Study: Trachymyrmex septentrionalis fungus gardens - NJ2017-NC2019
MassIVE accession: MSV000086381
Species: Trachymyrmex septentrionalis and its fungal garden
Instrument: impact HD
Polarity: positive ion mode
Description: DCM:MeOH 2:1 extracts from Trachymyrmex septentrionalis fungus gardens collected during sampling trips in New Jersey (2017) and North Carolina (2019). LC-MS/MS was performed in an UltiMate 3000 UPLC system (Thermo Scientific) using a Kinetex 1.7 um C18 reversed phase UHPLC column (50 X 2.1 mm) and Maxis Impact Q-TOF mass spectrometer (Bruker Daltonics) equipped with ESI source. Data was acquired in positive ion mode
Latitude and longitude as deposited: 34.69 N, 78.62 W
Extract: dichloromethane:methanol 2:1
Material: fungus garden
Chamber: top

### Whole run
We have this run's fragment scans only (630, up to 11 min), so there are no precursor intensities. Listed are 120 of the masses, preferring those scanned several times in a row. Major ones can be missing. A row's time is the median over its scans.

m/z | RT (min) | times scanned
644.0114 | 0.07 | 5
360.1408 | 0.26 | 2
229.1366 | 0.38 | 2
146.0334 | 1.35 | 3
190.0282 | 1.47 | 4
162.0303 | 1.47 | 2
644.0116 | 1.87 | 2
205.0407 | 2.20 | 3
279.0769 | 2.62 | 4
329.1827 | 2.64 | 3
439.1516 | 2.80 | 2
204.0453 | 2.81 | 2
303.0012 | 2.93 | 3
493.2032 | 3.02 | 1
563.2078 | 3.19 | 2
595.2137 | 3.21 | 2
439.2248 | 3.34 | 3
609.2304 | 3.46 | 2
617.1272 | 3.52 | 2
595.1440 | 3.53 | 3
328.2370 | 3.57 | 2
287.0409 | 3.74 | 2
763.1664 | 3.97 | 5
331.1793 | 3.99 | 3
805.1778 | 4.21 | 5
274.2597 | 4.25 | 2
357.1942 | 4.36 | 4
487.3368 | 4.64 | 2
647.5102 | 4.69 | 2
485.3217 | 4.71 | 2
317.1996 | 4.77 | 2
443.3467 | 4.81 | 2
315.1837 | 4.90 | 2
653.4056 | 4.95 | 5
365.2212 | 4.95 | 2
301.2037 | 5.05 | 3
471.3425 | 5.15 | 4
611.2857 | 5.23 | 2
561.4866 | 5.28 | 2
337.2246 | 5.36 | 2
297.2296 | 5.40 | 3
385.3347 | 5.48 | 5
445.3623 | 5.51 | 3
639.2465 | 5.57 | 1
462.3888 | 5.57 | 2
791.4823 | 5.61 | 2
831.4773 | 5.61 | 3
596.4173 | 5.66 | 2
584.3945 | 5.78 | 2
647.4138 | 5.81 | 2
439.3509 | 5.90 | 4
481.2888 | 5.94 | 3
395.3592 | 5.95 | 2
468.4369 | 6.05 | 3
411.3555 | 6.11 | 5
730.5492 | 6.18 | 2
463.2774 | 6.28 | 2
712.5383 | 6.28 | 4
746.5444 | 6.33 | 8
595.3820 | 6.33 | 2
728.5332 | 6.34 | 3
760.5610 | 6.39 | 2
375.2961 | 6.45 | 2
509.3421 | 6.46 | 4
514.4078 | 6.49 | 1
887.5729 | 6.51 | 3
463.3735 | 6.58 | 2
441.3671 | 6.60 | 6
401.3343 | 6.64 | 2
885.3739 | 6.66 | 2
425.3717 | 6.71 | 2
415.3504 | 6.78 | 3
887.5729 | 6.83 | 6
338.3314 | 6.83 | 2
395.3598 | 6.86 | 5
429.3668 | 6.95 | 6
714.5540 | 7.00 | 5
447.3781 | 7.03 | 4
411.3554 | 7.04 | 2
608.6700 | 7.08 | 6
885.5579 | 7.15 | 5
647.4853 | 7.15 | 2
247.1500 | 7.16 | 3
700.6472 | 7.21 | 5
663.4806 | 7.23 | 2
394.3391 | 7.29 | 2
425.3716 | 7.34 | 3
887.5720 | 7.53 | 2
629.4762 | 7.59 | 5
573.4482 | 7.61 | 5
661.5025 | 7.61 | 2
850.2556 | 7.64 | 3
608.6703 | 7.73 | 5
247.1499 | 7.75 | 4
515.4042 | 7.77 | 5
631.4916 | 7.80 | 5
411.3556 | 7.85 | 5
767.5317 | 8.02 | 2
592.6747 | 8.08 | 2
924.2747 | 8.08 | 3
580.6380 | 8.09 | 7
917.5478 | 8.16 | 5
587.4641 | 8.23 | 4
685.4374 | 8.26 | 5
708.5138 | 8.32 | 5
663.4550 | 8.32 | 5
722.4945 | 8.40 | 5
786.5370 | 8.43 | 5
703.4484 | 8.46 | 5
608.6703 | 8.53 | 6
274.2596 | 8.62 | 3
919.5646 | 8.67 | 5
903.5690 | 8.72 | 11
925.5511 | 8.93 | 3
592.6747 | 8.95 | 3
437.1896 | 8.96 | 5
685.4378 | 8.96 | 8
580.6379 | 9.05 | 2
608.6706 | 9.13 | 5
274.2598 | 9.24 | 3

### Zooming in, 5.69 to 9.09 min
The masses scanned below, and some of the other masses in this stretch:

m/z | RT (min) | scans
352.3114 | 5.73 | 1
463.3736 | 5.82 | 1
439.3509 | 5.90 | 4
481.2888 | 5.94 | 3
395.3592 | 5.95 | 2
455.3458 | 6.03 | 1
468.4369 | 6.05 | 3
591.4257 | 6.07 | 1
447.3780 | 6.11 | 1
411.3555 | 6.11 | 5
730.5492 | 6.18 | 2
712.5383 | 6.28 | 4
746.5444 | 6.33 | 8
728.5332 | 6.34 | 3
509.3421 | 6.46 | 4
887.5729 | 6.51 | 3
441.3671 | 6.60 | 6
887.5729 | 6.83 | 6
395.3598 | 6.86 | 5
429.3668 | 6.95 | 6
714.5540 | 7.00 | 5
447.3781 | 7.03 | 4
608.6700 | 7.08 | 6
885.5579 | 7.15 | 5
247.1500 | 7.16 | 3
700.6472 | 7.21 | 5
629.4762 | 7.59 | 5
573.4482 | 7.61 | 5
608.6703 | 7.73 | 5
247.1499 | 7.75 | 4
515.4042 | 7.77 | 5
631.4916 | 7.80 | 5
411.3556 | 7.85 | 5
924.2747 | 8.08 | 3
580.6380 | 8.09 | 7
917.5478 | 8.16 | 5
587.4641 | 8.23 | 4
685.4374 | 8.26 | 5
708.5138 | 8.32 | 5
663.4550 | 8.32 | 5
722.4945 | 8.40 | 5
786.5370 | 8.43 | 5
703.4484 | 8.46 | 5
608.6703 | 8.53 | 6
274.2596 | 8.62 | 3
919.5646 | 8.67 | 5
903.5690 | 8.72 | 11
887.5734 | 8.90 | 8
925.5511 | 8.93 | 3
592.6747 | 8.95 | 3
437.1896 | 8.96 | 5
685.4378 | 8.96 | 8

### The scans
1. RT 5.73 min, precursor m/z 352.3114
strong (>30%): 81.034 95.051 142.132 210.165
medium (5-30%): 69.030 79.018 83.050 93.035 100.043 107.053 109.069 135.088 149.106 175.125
By mass alone: 81.034 C5H5O+, 79.018 C5H3O+.

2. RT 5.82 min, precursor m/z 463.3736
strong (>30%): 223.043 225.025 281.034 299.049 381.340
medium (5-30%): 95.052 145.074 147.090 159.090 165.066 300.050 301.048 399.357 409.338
Losses from the precursor: CH2O2 + H2O to 399.357.

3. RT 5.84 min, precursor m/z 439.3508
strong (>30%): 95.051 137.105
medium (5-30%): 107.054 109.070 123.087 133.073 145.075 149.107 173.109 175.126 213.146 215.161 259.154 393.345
Losses from the precursor: CH2O2 to 393.345. By mass alone: 149.107 C9H13N2+.

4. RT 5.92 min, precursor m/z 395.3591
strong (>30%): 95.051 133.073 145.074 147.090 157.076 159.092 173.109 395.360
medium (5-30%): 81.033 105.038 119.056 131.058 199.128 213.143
By mass alone: 159.092 C10H11N2+, 157.076 C10H9N2+, 81.033 C5H5O+. Commonly read as 159.092 (tryptophan immonium), though other structures fit.

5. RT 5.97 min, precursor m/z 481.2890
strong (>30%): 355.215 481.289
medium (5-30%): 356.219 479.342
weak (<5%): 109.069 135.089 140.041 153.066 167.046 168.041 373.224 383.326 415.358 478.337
By mass alone: 153.066 C7H9N2O2+. Ranked ion formulas (unconfirmed): C23H42N2NaO7+ 0.17.

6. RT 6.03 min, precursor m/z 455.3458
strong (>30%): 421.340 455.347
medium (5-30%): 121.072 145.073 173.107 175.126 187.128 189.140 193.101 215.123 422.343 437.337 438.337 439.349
By mass alone: 173.107 C11H13N2+.

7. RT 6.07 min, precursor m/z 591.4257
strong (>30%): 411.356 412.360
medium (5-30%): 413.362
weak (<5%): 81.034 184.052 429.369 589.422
Tentative composition C35H59O7+. This scan alone may not settle the call. Some main peaks are unassigned, so the spectrum may be mixed.

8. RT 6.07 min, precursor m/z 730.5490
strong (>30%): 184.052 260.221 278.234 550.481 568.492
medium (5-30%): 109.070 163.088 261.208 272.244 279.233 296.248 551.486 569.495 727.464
Tentative composition C40H76NO10+.

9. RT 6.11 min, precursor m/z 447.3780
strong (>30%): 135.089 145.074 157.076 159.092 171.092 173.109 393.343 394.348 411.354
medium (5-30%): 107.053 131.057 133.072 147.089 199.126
By mass alone: 159.092 C10H11N2+, 157.076 C10H9N2+. Commonly read as 159.092 (tryptophan immonium), though other structures fit.

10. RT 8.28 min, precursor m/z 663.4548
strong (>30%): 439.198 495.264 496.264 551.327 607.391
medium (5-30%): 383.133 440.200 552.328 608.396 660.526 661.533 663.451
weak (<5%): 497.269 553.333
Level 2: Tris(2,4-di-tert-butylphenyl)phosphate | C42H63O4P | [M+H]+ | CC(C)(C)c1ccc(OP(=O)(Oc2ccc(C(C)(C)C)cc2C(C)(C)C)Oc2ccc(C(C)(C)C)cc2C(C)(C)C)c(C(C)(C)C)c1. Compound class: Organic phosphoric acids and derivatives.
Peak assignments: 551.327 = C34H48O4P+ | 607.391 = C38H56O4P+ | 663.451 = C42H64O4P+ (precursor)

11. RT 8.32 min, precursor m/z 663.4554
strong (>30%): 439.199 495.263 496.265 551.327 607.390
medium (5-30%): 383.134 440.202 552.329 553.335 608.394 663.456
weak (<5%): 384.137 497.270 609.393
Level 2: Tris(2,4-di-tert-butylphenyl)phosphate | C42H63O4P | [M+H]+ | CC(C)(C)c1ccc(OP(=O)(Oc2ccc(C(C)(C)C)cc2C(C)(C)C)Oc2ccc(C(C)(C)C)cc2C(C)(C)C)c(C(C)(C)C)c1. Compound class: Organic acids and derivatives / Organic phosphoric acids and derivatives.
Peak assignments: 551.327 = C34H48O4P+ | 607.390 = C38H56O4P+ | 663.456 = C42H64O4P+ (precursor)

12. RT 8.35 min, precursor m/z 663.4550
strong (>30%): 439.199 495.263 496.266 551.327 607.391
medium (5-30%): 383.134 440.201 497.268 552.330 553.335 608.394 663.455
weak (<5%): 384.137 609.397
[M+H]+ of Tris(2,4-di-tert-butylphenyl)phosphate (C42H63O4P); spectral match. CC(C)(C)c1ccc(OP(=O)(Oc2ccc(C(C)(C)C)cc2C(C)(C)C)Oc2ccc(C(C)(C)C)cc2C(C)(C)C)c(C(C)(C)C)c1. Belongs to Organic acids and derivatives / Organic phosphoric acids and derivatives.
Peak assignments: 551.327 = C34H48O4P+ | 607.391 = C38H56O4P+ | 663.455 = C42H64O4P+ (precursor)

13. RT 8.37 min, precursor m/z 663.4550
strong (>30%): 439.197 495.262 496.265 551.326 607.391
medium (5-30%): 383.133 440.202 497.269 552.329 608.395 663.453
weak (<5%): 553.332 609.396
The ion is C42H64O4P+. This scan alone may not settle the call.

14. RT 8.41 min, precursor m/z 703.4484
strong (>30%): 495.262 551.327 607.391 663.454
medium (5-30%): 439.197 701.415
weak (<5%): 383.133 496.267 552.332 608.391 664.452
Tentative composition C42H65NaO5P+. Estimated probability 0.87.
Peak assignments: 551.327 = C32H49NaO4P+ | 607.391 = C38H56O4P+ | 663.454 = C42H64O4P+

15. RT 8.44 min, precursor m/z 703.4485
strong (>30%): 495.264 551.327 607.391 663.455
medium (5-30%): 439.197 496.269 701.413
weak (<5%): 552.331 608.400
Tentative composition C42H65NaO5P+. Estimated probability 0.87.
Peak assignments: 495.264 = C28H41NaO4P+ | 607.391 = C38H56O4P+ | 663.455 = C42H64O4P+

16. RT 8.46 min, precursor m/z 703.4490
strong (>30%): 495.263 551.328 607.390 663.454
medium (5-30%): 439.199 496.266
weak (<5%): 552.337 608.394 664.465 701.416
Tentative composition C42H65NaO5P+. Estimated probability 0.87.
Peak assignments: 495.263 = C28H41NaO4P+ | 663.454 = C42H64O4P+

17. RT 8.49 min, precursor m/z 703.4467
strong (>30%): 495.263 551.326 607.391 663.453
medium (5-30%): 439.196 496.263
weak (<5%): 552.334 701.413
Tentative composition C42H65NaO5P+. Estimated probability 0.87.
Peak assignments: 495.263 = C28H41NaO4P+ | 551.326 = C32H49NaO4P+ | 663.453 = C42H64O4P+

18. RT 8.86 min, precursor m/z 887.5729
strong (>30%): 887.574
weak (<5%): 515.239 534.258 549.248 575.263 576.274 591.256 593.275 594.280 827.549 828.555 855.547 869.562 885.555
Losses from the precursor: H2O to 869.562, CH4O to 855.547, C2H4O2 to 827.549.

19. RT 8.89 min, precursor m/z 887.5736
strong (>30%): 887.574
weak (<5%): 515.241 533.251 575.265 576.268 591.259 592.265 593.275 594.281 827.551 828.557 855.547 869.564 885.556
Losses from the precursor: CH4O to 855.547, C2H4O2 to 827.551.

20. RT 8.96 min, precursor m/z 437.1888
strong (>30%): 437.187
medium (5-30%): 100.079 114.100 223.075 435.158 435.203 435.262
Tentative composition C25H29N2O3S+. This scan alone may not settle the call.

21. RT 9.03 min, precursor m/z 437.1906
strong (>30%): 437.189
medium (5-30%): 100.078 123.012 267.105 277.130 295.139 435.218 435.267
Tentative composition C25H29N2O3S+. This scan alone may not settle the call.

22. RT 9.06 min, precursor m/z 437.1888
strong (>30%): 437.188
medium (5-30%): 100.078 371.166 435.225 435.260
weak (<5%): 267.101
Tentative composition C25H29N2O3S+. This scan alone may not settle the call.

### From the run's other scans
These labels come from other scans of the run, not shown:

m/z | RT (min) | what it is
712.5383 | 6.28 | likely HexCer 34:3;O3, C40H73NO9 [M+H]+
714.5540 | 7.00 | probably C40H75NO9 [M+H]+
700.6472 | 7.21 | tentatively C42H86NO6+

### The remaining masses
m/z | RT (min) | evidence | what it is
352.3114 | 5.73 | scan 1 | not assigned
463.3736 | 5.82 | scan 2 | not assigned
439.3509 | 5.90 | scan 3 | not assigned
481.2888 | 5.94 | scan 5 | not assigned
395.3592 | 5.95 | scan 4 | not assigned
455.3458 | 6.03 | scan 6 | not assigned
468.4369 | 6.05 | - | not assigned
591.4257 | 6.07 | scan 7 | tentatively C35H59O7+ (the spectrum may be mixed)
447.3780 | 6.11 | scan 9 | not assigned
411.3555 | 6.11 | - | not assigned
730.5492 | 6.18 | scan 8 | tentatively C40H76NO10+
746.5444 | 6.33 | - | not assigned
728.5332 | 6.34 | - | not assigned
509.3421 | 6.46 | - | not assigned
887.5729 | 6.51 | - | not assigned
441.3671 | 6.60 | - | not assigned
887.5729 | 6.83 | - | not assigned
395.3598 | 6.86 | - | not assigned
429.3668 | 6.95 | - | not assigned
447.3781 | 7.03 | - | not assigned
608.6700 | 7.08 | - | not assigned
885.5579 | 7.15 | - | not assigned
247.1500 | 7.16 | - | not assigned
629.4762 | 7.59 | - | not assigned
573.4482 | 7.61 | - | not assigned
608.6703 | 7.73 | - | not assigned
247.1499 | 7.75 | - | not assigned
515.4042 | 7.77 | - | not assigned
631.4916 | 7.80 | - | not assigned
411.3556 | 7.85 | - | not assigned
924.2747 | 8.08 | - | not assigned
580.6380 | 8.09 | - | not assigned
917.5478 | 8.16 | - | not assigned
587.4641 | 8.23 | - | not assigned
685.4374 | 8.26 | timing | probably [M+Na]+ of the molecule that gives 663.4550 (putatively Tris(2,4-di-tert-butylphenyl)phosphate), usually a lab contaminant
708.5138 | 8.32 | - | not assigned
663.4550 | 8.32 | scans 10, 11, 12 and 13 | putatively Tris(2,4-di-tert-butylphenyl)phosphate, C42H63O4P [M+H]+, usually a lab contaminant
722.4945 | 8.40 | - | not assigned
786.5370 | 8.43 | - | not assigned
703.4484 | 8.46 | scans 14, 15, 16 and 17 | tentatively C42H65NaO5P+
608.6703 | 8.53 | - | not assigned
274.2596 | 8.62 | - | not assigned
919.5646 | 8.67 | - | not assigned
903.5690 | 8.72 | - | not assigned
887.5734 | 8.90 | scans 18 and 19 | not assigned
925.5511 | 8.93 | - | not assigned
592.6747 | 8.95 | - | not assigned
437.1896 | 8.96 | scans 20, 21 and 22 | tentatively C25H29N2O3S+
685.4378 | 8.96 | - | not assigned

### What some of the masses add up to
- At 8.32 min, 2 masses probably come from one molecule, putatively Tris(2,4-di-tert-butylphenyl)phosphate (C42H63O4P), usually a lab contaminant: 663.4550 [M+H]+ and 685.4374 [M+Na]+.